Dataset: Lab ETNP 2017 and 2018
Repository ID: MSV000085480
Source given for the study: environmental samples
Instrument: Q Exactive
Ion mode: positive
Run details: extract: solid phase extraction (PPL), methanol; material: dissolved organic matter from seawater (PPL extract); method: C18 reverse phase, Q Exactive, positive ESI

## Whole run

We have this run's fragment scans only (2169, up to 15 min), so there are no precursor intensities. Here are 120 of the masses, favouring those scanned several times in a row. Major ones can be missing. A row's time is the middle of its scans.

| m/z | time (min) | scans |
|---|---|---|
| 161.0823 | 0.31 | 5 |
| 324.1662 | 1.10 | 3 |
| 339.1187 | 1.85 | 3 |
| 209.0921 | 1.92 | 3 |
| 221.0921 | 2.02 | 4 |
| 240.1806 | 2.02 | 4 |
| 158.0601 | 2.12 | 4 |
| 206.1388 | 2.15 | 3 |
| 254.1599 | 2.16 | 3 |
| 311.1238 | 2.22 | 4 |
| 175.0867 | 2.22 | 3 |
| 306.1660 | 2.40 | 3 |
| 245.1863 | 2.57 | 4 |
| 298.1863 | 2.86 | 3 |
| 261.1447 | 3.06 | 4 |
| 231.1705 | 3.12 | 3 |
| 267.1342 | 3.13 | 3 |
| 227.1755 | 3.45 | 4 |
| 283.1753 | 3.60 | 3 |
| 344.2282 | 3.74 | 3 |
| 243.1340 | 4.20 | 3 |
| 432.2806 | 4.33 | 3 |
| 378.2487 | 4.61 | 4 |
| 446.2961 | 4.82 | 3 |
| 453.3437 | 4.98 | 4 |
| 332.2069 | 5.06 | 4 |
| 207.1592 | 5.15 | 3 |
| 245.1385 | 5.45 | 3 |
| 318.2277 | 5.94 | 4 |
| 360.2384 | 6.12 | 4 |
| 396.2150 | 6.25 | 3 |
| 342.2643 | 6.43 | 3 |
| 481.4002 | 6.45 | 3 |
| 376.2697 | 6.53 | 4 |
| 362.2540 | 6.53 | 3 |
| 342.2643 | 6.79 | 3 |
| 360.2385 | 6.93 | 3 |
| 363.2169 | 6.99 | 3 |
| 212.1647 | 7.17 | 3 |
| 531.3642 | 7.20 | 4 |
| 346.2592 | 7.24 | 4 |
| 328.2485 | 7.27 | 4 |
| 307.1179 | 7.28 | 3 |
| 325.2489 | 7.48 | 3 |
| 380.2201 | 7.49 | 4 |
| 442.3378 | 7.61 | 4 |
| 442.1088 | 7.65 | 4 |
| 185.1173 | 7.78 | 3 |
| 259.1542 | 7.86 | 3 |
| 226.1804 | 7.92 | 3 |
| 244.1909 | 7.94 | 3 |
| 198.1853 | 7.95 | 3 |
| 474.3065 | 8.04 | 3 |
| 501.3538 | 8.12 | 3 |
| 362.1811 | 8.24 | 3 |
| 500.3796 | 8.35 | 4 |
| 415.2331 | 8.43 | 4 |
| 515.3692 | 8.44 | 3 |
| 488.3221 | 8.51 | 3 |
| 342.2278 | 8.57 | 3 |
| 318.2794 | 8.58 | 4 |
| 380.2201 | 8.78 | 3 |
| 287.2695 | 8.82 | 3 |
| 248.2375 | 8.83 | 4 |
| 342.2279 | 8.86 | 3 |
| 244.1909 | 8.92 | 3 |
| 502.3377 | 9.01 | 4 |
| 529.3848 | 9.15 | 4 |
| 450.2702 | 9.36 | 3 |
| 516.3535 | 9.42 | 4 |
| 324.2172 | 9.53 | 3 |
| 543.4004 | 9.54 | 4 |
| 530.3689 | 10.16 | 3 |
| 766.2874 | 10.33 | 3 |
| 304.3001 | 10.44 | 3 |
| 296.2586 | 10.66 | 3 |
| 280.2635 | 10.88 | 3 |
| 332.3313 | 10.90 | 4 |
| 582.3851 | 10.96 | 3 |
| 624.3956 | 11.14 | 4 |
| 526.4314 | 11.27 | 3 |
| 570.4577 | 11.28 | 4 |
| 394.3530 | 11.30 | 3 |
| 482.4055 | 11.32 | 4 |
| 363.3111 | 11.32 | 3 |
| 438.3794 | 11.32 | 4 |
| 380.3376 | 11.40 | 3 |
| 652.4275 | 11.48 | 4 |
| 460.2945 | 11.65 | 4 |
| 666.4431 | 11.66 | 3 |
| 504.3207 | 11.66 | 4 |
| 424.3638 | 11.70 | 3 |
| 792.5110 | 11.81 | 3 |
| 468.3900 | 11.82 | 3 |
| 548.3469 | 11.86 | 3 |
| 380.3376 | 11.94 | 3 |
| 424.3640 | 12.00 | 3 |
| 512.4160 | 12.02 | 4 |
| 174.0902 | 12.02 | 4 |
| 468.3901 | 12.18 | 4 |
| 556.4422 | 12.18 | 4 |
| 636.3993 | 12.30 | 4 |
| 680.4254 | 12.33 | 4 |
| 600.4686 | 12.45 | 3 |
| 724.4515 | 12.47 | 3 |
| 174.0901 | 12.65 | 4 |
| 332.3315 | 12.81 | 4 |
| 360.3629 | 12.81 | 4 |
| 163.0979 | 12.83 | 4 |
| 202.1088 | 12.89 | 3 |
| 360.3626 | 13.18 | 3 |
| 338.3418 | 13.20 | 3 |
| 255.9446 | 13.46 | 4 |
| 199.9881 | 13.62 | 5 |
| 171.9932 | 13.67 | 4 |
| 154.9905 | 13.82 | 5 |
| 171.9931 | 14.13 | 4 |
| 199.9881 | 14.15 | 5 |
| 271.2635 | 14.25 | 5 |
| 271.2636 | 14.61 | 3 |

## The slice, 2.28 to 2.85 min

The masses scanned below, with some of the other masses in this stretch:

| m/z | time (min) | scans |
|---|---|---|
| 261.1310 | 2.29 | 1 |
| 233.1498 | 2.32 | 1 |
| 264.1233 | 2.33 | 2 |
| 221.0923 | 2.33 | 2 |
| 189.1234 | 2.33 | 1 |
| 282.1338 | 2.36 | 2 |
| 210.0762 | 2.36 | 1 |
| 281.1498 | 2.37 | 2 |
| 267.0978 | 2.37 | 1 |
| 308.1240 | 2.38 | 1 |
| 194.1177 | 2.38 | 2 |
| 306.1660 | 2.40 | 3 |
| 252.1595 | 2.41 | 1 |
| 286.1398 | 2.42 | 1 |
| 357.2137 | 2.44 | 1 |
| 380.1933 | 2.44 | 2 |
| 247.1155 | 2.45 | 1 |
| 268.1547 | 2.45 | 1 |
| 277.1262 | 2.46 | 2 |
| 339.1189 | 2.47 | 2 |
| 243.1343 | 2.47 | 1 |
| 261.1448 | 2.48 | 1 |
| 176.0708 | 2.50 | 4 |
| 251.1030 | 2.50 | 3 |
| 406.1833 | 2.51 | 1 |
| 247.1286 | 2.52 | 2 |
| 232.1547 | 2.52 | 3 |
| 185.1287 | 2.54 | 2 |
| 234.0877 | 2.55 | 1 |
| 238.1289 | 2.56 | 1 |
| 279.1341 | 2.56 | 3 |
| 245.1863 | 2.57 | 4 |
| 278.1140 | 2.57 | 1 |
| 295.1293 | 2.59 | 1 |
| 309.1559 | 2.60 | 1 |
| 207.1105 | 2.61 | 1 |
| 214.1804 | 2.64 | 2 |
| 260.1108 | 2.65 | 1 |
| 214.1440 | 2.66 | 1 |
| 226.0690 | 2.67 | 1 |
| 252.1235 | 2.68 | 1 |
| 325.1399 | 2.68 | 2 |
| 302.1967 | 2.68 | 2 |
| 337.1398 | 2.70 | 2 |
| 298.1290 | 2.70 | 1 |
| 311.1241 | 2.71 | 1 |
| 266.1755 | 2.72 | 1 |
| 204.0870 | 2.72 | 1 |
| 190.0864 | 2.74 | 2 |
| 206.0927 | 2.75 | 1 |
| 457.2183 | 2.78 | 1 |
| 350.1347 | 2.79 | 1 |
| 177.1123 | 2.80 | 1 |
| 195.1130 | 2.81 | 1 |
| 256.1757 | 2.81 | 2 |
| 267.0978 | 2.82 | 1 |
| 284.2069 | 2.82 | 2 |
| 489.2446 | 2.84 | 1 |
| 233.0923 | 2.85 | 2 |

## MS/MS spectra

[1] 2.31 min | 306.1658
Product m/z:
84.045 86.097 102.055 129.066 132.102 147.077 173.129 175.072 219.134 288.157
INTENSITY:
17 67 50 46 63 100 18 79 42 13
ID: Candidate ion formulas, none certain: C12H24N3O6+ 0.87. If right, neutral C12H23N3O6, [M+H]+. Assuming C12H24N3O6+: assigned ions: 288.157 C12H22N3O5+, 219.134 C9H19N2O4+, 175.072 C6H11N2O4+, 173.129 C8H17N2O2+, 147.077 C5H11N2O3+, 132.102 C6H14NO2+, 129.066 C5H9N2O2+, 102.055 C4H8NO2+, 86.097 C5H12N+, 84.045 C4H6NO+. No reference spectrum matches. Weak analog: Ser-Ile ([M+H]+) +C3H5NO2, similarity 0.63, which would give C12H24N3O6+.

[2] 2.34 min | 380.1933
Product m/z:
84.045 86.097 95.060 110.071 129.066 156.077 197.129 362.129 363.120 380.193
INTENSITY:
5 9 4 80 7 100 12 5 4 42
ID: Ion formula probably C17H26N5O5+. (p = 0.84).
Fragment ions: m/z 380.193 C17H26N5O5+ precursor; m/z 197.129 C10H17N2O2+ (C7H9N3O3 lost); m/z 156.077 C6H10N3O2+; m/z 129.066 C5H9N2O2+; m/z 110.071 C5H8N3+; m/z 95.060 C5H7N2+; m/z 86.097 C5H12N+; m/z 84.045 C4H6NO+

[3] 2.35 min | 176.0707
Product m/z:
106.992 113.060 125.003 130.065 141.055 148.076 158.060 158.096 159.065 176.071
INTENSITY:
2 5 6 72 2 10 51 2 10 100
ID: Ion C10H10NO2+, likely [M+H]+ of C10H9NO2; structure open. (p = 0.94).
Fragment ions: m/z 176.071 C10H10NO2+ precursor; m/z 158.060 C10H8NO+ (H2O lost); m/z 148.076 C9H10NO+ (CO lost); m/z 130.065 C9H8N+ (CH2O2 lost)

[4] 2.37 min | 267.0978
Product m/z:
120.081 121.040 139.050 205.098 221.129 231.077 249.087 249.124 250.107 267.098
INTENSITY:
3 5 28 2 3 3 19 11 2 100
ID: Ion formula C12H15N2O5+; adduct and structure open. Possibly formed in the source. (p = 0.99).
Fragment ions: m/z 267.098 C12H15N2O5+ precursor; m/z 249.087 C12H13N2O4+ (H2O lost); m/z 231.077 C12H11N2O3+ (2 H2O lost); m/z 205.098 C11H13N2O2+ (CH2O3 lost); m/z 139.050 C6H7N2O2+ (C6H8O3 lost); m/z 121.040 C6H5N2O+ (C6H10O4 lost); m/z 120.081 C8H10N+ (C4H5NO5 lost)

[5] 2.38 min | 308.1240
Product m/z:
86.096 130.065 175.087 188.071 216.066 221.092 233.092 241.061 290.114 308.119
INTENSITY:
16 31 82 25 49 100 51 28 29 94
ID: Ion C14H18N3O5+, likely [M+H]+ of C14H17N3O5; structure open. (p = 0.96). Class: Carboxylic acids and derivatives.
Fragment ions: m/z 290.114 C14H16N3O4+ (H2O lost); m/z 241.061 C13H9N2O3+; m/z 233.092 C12H13N2O3+ (C2H5NO2 lost); m/z 221.092 C11H13N2O3+ (C3H5NO2 lost); m/z 216.066 C12H10NO3+ (C2H8N2O2 lost); m/z 188.071 C11H10NO2+ (C3H8N2O3 lost); m/z 175.087 C10H11N2O+ (C4H7NO4 lost); m/z 130.065 C9H8N+ (C5H10N2O5 lost); m/z 86.096 C5H12N+

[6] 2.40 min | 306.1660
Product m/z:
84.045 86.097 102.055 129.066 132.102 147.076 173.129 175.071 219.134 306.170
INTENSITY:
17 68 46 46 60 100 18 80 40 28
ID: Ion C12H24N3O6+, likely [M+H]+ of C12H23N3O6; structure open. (p = 0.99). Class: Polypeptides.
Structure candidates for C12H23N3O6 [M+H]+, most likely first: 49% Ser-Ser-Leu, CC(C)CC(NC(=O)C(CO)NC(=O)C(N)CO)C(=O)O; 10% Ser-Ser-Ile, CCC(C)C(NC(=O)C(CO)NC(=O)C(N)CO)C(=O)O; 41% other
Fragment ions: m/z 306.170 C12H24N3O6+ precursor; m/z 219.134 C9H19N2O4+ (C3H5NO2 lost); m/z 175.071 C6H11N2O4+ (C6H13NO2 lost); m/z 173.129 C8H17N2O2+ (C4H7NO4 lost); m/z 147.076 C5H11N2O3+ (C7H13NO3 lost); m/z 132.102 C6H14NO2+ (C6H10N2O4 lost); m/z 129.066 C5H9N2O2+ (C7H15NO4 lost); m/z 102.055 C4H8NO2+; m/z 86.097 C5H12N+; m/z 84.045 C4H6NO+

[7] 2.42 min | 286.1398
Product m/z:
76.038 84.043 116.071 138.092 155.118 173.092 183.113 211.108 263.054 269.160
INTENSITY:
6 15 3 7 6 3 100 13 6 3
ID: Ion C12H20N3O5+, likely [M+H]+ of C12H19N3O5; structure open. (p = 0.74).
Structure candidates for C12H21N3O6 [M+H-H2O]+, most likely first: 10% Glu-Val-Gly, CC(C)C(NC(=O)C(N)CCC(=O)O)C(=O)NCC(=O)O; 90% other
Fragment ions: m/z 211.108 C10H15N2O3+ (C2H5NO2 lost); m/z 183.113 C9H15N2O2+ (C3H5NO3 lost); m/z 155.118 C8H15N2O+ (C4H5NO4 lost); m/z 138.092 C8H12NO+ (C4H8N2O4 lost); m/z 76.038 C2H6NO2+

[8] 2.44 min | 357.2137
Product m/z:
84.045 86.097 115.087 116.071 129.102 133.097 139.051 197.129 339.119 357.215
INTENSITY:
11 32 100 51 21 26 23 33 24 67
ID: Ion C16H29N4O5+, likely [M+H]+ of C16H28N4O5; structure open. (p = 0.83).
Structure candidates for C16H28N4O5 [M+H]+, most likely first: 8% CC(C)CC(NC(=O)C1CCC(=O)N1)C(=O)NC(CCCN)C(=O)O (in silico); 4% Gln-Ile-Pro, CCC(C)C(NC(=O)C(N)CCC(N)=O)C(=O)N1CCCC1C(=O)O; 88% other
Fragment ions: m/z 357.215 C16H29N4O5+ precursor; m/z 197.129 C10H17N2O2+ (C6H12N2O3 lost); m/z 139.051 C6H7N2O2+; m/z 133.097 C5H13N2O2+; m/z 129.102 C6H13N2O+; m/z 116.071 C5H10NO2+; m/z 115.087 C5H11N2O+; m/z 86.097 C5H12N+; m/z 84.045 C4H6NO+

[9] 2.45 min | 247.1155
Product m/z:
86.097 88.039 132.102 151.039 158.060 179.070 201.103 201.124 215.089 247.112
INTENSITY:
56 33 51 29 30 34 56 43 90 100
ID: Precursor loses CH4O to 215.089. Low-mass fragments fit 88.039 C3H6NO2+, 86.097 C5H12N+. Formula: undetermined. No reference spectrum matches.

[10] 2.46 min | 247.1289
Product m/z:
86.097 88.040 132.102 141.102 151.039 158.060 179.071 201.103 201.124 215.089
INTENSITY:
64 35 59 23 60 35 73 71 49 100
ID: Ion formula probably C10H19N2O5+. Another ion of the same compound would help confirm this. (p = 0.88).
Fragment ions: m/z 201.124 C9H17N2O3+ (CH2O2 lost); m/z 158.060 C10H8NO+; m/z 151.039 C8H7O3+; m/z 141.102 C7H13N2O+ (C3H6O4 lost); m/z 132.102 C6H14NO2+ (C4H5NO3 lost); m/z 88.040 C3H6NO2+ (C7H13NO3 lost); m/z 86.097 C5H12N+ (C5H7NO5 lost)

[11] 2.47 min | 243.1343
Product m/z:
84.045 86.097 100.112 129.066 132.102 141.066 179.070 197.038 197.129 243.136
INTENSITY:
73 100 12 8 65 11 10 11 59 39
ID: Ion formula C11H19N2O4+; adduct and structure open. (p = 1.00). Class: Carboxylic acids and derivatives.
Fragment ions: m/z 243.136 C11H19N2O4+ precursor; m/z 197.129 C10H17N2O2+ (CH2O2 lost); m/z 179.070 C10H11O3+; m/z 141.066 C6H9N2O2+ (C5H10O2 lost); m/z 132.102 C6H14NO2+ (C5H5NO2 lost); m/z 129.066 C5H9N2O2+ (C6H10O2 lost); m/z 100.112 C6H14N+ (C5H5NO4 lost); m/z 86.097 C5H12N+ (C6H7NO4 lost); m/z 84.045 C4H6NO+ (C7H13NO3 lost)

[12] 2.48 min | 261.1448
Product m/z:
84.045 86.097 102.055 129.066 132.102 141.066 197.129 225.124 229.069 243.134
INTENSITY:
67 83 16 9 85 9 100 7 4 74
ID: Ion C11H21N2O5+, likely [M+H]+ of C11H20N2O5; structure open. (p = 0.97). Class: Carboxylic acids and derivatives.
Structure candidates for C11H20N2O5 [M+H]+, most likely first: 50% Glu-Leu, CC(C)CC(NC(=O)C(N)CCC(=O)O)C(=O)O; 4% glutamylisoleucine, CCC(C)C(NC(=O)C(N)CCC(=O)O)C(=O)O; 46% other
Fragment ions: m/z 243.134 C11H19N2O4+ (H2O lost); m/z 225.124 C11H17N2O3+ (2 H2O lost); m/z 197.129 C10H17N2O2+ (CH2O2 + H2O lost); m/z 141.066 C6H9N2O2+ (C5H12O3 lost); m/z 132.102 C6H14NO2+ (C5H7NO3 lost); m/z 129.066 C5H9N2O2+ (C6H12O3 lost); m/z 102.055 C4H8NO2+ (C7H13NO3 lost); m/z 86.097 C5H12N+ (C6H9NO5 lost); m/z 84.045 C4H6NO+ (C7H15NO4 lost)

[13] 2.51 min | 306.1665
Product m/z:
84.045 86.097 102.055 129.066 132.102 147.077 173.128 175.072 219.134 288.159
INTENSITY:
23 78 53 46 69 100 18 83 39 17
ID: Candidate ion formulas, none certain: C12H24N3O6+ 0.77. If right, neutral C12H23N3O6, [M+H]+. Assuming C12H24N3O6+: assigned ions: 219.134 C9H19N2O4+, 175.072 C6H11N2O4+, 173.128 C8H17N2O2+, 147.077 C5H11N2O3+, 132.102 C6H14NO2+, 129.066 C5H9N2O2+, 102.055 C4H8NO2+, 86.097 C5H12N+, 84.045 C4H6NO+. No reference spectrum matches.

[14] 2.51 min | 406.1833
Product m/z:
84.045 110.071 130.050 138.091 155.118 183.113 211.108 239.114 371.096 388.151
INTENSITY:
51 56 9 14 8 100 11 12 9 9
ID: Ion formula probably C19H29NNaO7+. Another ion of the same compound would help confirm this.

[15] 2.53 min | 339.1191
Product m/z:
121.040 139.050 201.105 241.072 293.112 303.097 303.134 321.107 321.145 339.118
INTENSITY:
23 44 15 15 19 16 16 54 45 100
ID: Ion formula probably C15H19N2O7+. (p = 0.86).
Structure candidates for C15H18N2O7 [M+H]+, most likely first: 20% COc1cc(N2C(=O)NC(CCC(=O)O)C2=O)cc(OC)c1OC; 80% other
Fragment ions: m/z 339.118 C15H19N2O7+ precursor; m/z 321.107 C15H17N2O6+ (H2O lost); m/z 303.097 C15H15N2O5+ (2 H2O lost); m/z 139.050 C6H7N2O2+; m/z 121.040 C6H5N2O+

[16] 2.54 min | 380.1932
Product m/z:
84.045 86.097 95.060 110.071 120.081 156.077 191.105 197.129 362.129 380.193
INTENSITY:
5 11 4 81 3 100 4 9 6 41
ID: Ion formula probably C17H26N5O5+. (p = 0.84).
Fragment ions: m/z 380.193 C17H26N5O5+ precursor; m/z 197.129 C10H17N2O2+ (C7H9N3O3 lost); m/z 156.077 C6H10N3O2+; m/z 110.071 C5H8N3+; m/z 95.060 C5H7N2+; m/z 86.097 C5H12N+; m/z 84.045 C4H6NO+

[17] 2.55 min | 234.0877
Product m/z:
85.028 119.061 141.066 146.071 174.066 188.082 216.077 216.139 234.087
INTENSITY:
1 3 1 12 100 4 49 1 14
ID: Ion C11H12N3O3+, likely [M+H]+ of C11H11N3O3; structure open. (p = 0.85).
Fragment ions: m/z 234.087 C11H12N3O3+ precursor; m/z 216.077 C11H10N3O2+ (H2O lost); m/z 174.066 C9H8N3O+ (C2H4O2 lost); m/z 146.071 C8H8N3+ (C3H4O3 lost)

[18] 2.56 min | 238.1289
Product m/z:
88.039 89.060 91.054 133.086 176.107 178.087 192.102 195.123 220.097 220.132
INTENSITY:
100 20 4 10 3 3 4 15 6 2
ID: Likely 2-[2-[2-(2-hydroxyethoxy)ethoxy]ethoxy]ethyl carbamate, NC(=O)OCCOCCOCCOCCO (C9H19NO6, [M+H]+). (p = 0.74). Class: Carboxylic acids and derivatives.
Structure candidates for C9H19NO6 [M+H]+, most likely first: 74% 2-[2-[2-(2-hydroxyethoxy)ethoxy]ethoxy]ethyl carbamate, NC(=O)OCCOCCOCCOCCO; 26% other
Fragment ions: m/z 195.123 C8H19O5+ (HNCO lost); m/z 133.086 C6H13O3+ from *CCOCCOCCO; m/z 91.054 C7H7+; m/z 89.060 C4H9O2+ from *CCOCCO; m/z 88.039 C3H6NO2+ (C6H14O4 lost)

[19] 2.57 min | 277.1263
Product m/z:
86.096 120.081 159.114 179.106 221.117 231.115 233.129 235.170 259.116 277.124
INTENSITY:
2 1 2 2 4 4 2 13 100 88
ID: Precursor loses H2O to 259.116. Candidate ion formulas, none certain: C16H21O2S+ 0.25. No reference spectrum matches.

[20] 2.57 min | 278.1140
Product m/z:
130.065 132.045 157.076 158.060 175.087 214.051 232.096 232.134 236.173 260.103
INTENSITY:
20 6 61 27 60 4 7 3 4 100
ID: Ion C13H16N3O4+, likely [M+H]+ of C13H15N3O4; structure open. (p = 0.85).
Fragment ions: m/z 260.103 C13H14N3O3+ (H2O lost); m/z 175.087 C10H11N2O+ (C3H5NO3 lost); m/z 158.060 C10H8NO+ (C3H8N2O3 lost); m/z 157.076 C10H9N2+ (C3H7NO4 lost); m/z 132.045 C8H6NO+ (C5H10N2O3 lost); m/z 130.065 C9H8N+ (C4H8N2O4 lost)

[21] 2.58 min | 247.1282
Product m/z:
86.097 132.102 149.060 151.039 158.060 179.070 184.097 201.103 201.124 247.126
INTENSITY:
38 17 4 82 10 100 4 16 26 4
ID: Precursor loses CH2O2 to 201.124. Low-mass fragments fit 132.102 C6H14NO2+, 86.097 C5H12N+. Formula: undetermined. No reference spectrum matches.

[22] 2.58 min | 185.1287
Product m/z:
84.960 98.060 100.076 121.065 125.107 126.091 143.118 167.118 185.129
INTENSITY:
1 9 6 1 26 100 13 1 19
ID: Ion formula C9H17N2O2+; adduct and structure open. (p = 1.00). Class: Pyrrolidines.
Fragment ions: m/z 185.129 C9H17N2O2+ precursor; m/z 143.118 C7H15N2O+ (C2H2O lost); m/z 126.091 C7H12NO+ (C2H5NO lost); m/z 125.107 C7H13N2+ (C2H4O2 lost); m/z 100.076 C5H10NO+ (C4H7NO lost); m/z 98.060 C5H8NO+ (C4H9NO lost)

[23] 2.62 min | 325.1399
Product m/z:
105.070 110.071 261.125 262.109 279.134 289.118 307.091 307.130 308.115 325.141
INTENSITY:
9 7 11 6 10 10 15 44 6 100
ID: Ion formula C15H21N2O6+; adduct and structure open. A better scan would help confirm this. (p = 0.93).
Fragment ions: m/z 325.141 C15H21N2O6+ precursor; m/z 307.130 C15H19N2O5+ (H2O lost); m/z 289.118 C15H17N2O4+ (2 H2O lost); m/z 279.134 C14H19N2O4+ (CH2O2 lost); m/z 105.070 C8H9+

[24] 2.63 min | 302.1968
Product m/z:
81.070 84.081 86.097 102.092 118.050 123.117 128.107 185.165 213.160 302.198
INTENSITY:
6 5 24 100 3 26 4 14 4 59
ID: Ion formula probably C15H28NO5+. (p = 0.74).
Structure candidates for C15H27NO5 [M+H]+, most likely first: 18% CC1(C)CC(OC(=O)CCC(=O)O)CC(C)(C)N1CCO; 5% CCON1C(C)(C)CC(OC(=O)CCC(=O)O)CC1(C)C; 77% other
Fragment ions: m/z 302.198 C15H28NO5+ precursor; m/z 128.107 C7H14NO+ (C8H14O4 lost); m/z 123.117 C9H15+ (C6H13NO5 lost); m/z 102.092 C5H12NO+; m/z 86.097 C5H12N+; m/z 84.081 C5H10N+; m/z 81.070 C6H9+

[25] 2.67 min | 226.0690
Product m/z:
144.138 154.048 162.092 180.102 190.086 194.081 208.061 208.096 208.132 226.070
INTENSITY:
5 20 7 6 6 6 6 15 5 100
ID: Ion formula C8H13NNaO5+; adduct and structure open. Another ion of the same compound would help confirm this.

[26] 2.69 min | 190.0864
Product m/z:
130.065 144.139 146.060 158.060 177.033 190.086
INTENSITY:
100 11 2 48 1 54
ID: Ion C11H12NO2+, likely [M+H]+ of C11H11NO2; structure open. (p = 0.93).
Structure candidates for C11H11NO2 [M+H]+, most likely first: 10% 5-(methoxymethyl)quinolin-8-ol, COCc1ccc(O)c2ncccc12; 4% methyl 1-methyl-1H-indole-3-carboxylate, COC(=O)c1cn(C)c2ccccc12; 86% other
Fragment ions: m/z 190.086 C11H12NO2+ precursor; m/z 158.060 C10H8NO+ (CH4O lost); m/z 130.065 C9H8N+ (C2H4O2 lost)

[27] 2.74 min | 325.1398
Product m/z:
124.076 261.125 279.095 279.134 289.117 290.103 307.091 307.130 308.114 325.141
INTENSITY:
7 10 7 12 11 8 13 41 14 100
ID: Ion C15H21N2O6+, likely [M+H]+ of C15H20N2O6; structure open. (p = 0.84).
Fragment ions: m/z 325.141 C15H21N2O6+ precursor; m/z 307.130 C15H19N2O5+ (H2O lost); m/z 290.103 C15H16NO5+ (H2O + NH3 lost); m/z 279.134 C14H19N2O4+ (CH2O2 lost); m/z 124.076 C7H10NO+

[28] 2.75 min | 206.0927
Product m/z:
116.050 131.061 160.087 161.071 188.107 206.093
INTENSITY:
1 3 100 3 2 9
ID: Ion C10H12N3O2+, likely [M+H]+ of C10H11N3O2; structure open. (p = 0.97). Class: Carboxylic acids and derivatives.
Structure candidates for C10H11N3O2 [M+H]+, most likely first: 21% 2-amino-3-(2H-indazol-3-yl)propanoic acid, NC(Cc1[nH]nc2ccccc12)C(=O)O; 3% NC(Cc1c[nH]c2ncccc12)C(=O)O; 76% other
Fragment ions: m/z 206.093 C10H12N3O2+ precursor; m/z 160.087 C9H10N3+ (CH2O2 lost)

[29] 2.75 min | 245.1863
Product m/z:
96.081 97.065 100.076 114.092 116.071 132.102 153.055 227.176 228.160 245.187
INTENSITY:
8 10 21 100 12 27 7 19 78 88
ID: [M+H]+ of C12H24N2O3; a weak lead is N-(6-aminohexanoyl)-6-aminohexanoic acid, NCCCCCC(=O)NCCCCCC(=O)O or something close to it. (p = 0.51).
Structure candidates for C12H24N2O3 [M+H]+, most likely first: 37% N-(6-aminohexanoyl)-6-aminohexanoic acid, NCCCCCC(=O)NCCCCCC(=O)O; 63% other
Fragment ions: m/z 245.187 C12H25N2O3+ precursor; m/z 228.160 C12H22NO3+ (NH3 lost); m/z 227.176 C12H23N2O2+ (H2O lost); m/z 132.102 C6H14NO2+ (C6H11NO lost); m/z 116.071 C5H10NO2+ (C7H15NO lost); m/z 114.092 C6H12NO+ (C6H13NO2 lost); m/z 100.076 C5H10NO+ (C7H15NO2 lost); m/z 97.065 C6H9O+ (C6H16N2O2 lost); m/z 96.081 C6H10N+ (C6H15NO3 lost)

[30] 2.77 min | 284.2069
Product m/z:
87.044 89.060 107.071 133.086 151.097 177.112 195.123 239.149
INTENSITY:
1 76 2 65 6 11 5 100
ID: Tentatively 3,6,9,12,15-Pentaoxaheptadecan-1-ol, CCOCCOCCOCCOCCOCCO (C12H26O6, [M+NH4]+). (p = 0.55). Class: Organooxygen compounds.
Structure candidates for C12H26O6 [M+NH4]+, most likely first: 55% 3,6,9,12,15-Pentaoxaheptadecan-1-ol, CCOCCOCCOCCOCCOCCO; 45% other
Fragment ions: m/z 239.149 C10H23O6+ (C2H7N lost); m/z 195.123 C8H19O5+ (C4H11NO lost); m/z 151.097 C6H15O4+ (C6H15NO2 lost); m/z 133.086 C6H13O3+; m/z 89.060 C4H9O2+

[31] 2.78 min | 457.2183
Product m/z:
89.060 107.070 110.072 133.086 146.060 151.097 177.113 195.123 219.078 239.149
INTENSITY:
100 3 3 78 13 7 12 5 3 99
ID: Ion formula probably C21H33N2O9+. (p = 0.59).
Fragment ions: m/z 239.149 C10H23O6+; m/z 195.123 C8H19O5+; m/z 177.113 C8H17O4+; m/z 151.097 C6H15O4+; m/z 146.060 C9H8NO+; m/z 133.086 C6H13O3+; m/z 89.060 C4H9O2+

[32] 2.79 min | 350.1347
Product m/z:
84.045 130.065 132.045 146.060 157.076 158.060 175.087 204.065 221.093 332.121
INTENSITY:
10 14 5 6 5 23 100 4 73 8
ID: Ion C16H20N3O6+, likely [M+H]+ of C16H19N3O6; structure open. (p = 0.97). Class: Carboxylic acids and derivatives.
Structure candidates for C16H19N3O6 [M+H]+, most likely first: 12% NC(CCC(=O)NC(CC1C(O)=Nc2ccccc21)C(=O)O)C(=O)O (in silico); 4% NC(CCC(=O)NC(Cc1c[nH]c2ccc(O)cc12)C(=O)O)C(=O)O; 84% other
Fragment ions: m/z 221.093 C11H13N2O3+ (C5H7NO3 lost); m/z 175.087 C10H11N2O+ (C6H9NO5 lost); m/z 158.060 C10H8NO+ (C6H12N2O5 lost); m/z 157.076 C10H9N2+ (C6H11NO6 lost); m/z 146.060 C9H8NO+; m/z 132.045 C8H6NO+; m/z 130.065 C9H8N+; m/z 84.045 C4H6NO+

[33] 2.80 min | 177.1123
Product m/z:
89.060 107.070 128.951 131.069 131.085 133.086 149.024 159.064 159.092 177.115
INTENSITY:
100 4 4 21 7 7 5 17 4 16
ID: Ion formula C8H17O4+; adduct and structure open. (p = 1.00).
Fragment ions: m/z 133.086 C6H13O3+ (C2H4O lost); m/z 89.060 C4H9O2+ (C4H8O2 lost)

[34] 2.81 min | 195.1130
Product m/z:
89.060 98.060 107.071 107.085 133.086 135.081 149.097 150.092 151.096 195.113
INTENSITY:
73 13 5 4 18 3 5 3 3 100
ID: Ion C10H15N2O2+, likely [M+H]+ of C10H14N2O2; structure open. (p = 0.76).
Structure candidates for C10H14N2O2 [M+H]+, most likely first: 11% O=C1C2CCCN2C(=O)C2CCCN12; 4% Laccarin, CC(O)=C1C(O)=NC2C1=NCCC2C; 85% other
Fragment ions: m/z 195.113 C10H15N2O2+ precursor; m/z 150.092 C9H12NO+ (CH3NO lost); m/z 135.081 C9H11O+ (CH4N2O lost); m/z 107.085 C8H11+ (C2H4N2O2 lost); m/z 98.060 C5H8NO+ (C5H7NO lost)

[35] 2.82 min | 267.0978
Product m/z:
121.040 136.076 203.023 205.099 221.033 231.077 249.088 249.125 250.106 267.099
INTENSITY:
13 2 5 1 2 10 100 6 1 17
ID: Ion formula C12H15N2O5+; adduct and structure open. (p = 0.99).
Fragment ions: m/z 267.099 C12H15N2O5+ precursor; m/z 249.088 C12H13N2O4+ (H2O lost); m/z 231.077 C12H11N2O3+ (2 H2O lost); m/z 121.040 C6H5N2O+ (C6H10O4 lost)

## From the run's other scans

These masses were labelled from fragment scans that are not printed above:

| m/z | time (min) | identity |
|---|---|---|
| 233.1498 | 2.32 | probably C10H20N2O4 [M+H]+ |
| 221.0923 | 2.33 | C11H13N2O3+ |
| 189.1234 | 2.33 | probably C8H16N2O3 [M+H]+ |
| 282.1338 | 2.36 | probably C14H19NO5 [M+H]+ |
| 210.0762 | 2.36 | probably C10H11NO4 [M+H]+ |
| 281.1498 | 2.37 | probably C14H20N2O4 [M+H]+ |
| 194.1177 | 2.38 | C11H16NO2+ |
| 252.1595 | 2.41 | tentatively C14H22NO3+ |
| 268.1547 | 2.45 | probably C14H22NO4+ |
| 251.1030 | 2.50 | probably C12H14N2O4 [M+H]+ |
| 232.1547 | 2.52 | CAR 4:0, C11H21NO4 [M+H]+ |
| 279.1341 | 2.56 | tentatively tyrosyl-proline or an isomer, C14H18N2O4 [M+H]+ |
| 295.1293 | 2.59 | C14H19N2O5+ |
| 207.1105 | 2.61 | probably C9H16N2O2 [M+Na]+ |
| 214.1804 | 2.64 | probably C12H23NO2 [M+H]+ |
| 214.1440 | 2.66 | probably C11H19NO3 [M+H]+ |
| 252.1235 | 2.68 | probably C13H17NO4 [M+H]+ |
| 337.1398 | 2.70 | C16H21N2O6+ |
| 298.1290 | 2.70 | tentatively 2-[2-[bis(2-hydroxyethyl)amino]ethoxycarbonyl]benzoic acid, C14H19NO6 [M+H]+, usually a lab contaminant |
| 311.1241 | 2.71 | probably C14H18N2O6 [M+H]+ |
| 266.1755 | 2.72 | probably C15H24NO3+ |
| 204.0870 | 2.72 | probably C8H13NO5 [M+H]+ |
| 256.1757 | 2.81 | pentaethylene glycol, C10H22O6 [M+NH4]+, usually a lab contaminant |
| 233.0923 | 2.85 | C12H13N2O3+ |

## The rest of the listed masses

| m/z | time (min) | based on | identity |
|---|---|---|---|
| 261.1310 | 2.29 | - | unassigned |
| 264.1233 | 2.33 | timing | probably [M+H-NH3]+ of the molecule that gives 281.1498 (C14H20N2O4) |
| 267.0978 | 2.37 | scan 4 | C12H15N2O5+ |
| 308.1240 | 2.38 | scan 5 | probably C14H17N3O5 [M+H]+ |
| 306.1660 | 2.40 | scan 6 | probably C12H23N3O6 [M+H]+ |
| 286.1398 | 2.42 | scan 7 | probably C12H19N3O5 [M+H]+ |
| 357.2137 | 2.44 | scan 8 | probably C16H28N4O5 [M+H]+ |
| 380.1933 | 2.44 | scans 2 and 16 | tentatively C17H26N5O5+ |
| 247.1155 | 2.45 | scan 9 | unassigned |
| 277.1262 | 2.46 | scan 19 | unassigned |
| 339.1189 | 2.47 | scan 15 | tentatively C15H19N2O7+ |
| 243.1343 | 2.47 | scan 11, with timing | probably [M+H-H2O]+ of the molecule that gives 261.1448 (C11H20N2O5) |
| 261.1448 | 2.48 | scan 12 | probably C11H20N2O5 [M+H]+ |
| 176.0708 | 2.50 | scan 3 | probably C10H9NO2 [M+H]+ |
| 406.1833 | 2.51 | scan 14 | tentatively C19H29NNaO7+ |
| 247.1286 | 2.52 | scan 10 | tentatively C10H19N2O5+ |
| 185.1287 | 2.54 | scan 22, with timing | probably [M+H]+ of the molecule that gives 207.1105 (C9H16N2O2) |
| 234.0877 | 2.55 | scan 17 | probably C11H11N3O3 [M+H]+ |
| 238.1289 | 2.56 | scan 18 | likely 2-[2-[2-(2-hydroxyethoxy)ethoxy]ethoxy]ethyl carbamate, C9H19NO6 [M+H]+, usually a lab contaminant |
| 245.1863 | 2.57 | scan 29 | tentatively N-(6-aminohexanoyl)-6-aminohexanoic acid or an isomer, C12H24N2O3 [M+H]+, usually a lab contaminant |
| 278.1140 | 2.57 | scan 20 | probably C13H15N3O4 [M+H]+ |
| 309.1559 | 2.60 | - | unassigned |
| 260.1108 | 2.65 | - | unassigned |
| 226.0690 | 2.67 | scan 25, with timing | probably [M+Na]+ of the molecule that gives 204.0870 (C8H13NO5) |
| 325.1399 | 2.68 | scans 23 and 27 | probably C15H20N2O6 [M+H]+ |
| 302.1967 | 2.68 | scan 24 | tentatively C15H28NO5+ |
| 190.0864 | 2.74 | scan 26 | probably C11H11NO2 [M+H]+ |
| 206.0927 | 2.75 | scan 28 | probably C10H11N3O2 [M+H]+ |
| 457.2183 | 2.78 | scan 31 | tentatively C21H33N2O9+ |
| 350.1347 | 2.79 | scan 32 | probably C16H19N3O6 [M+H]+ |
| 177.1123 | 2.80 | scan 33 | C8H17O4+ |
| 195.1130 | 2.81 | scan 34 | probably C10H14N2O2 [M+H]+ |
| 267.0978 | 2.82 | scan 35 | C12H15N2O5+ |
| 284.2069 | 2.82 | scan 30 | tentatively 3,6,9,12,15-Pentaoxaheptadecan-1-ol, C12H26O6 [M+NH4]+, usually a lab contaminant |
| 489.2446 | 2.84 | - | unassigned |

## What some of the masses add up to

- At 2.37 min, 2 masses probably come from one molecule, C14H20N2O4: 281.1498 [M+H]+ and 264.1233 [M+H-NH3]+.
- At 2.48 min, 2 masses probably come from one molecule, C11H20N2O5: 261.1448 [M+H]+ and 243.1343 [M+H-H2O]+.
- At 2.61 min, 2 masses probably come from one molecule, C9H16N2O2: 207.1105 [M+Na]+ and 185.1287 [M+H]+.
- At 2.72 min, 2 masses probably come from one molecule, C8H13NO5: 204.0870 [M+H]+ and 226.0690 [M+Na]+.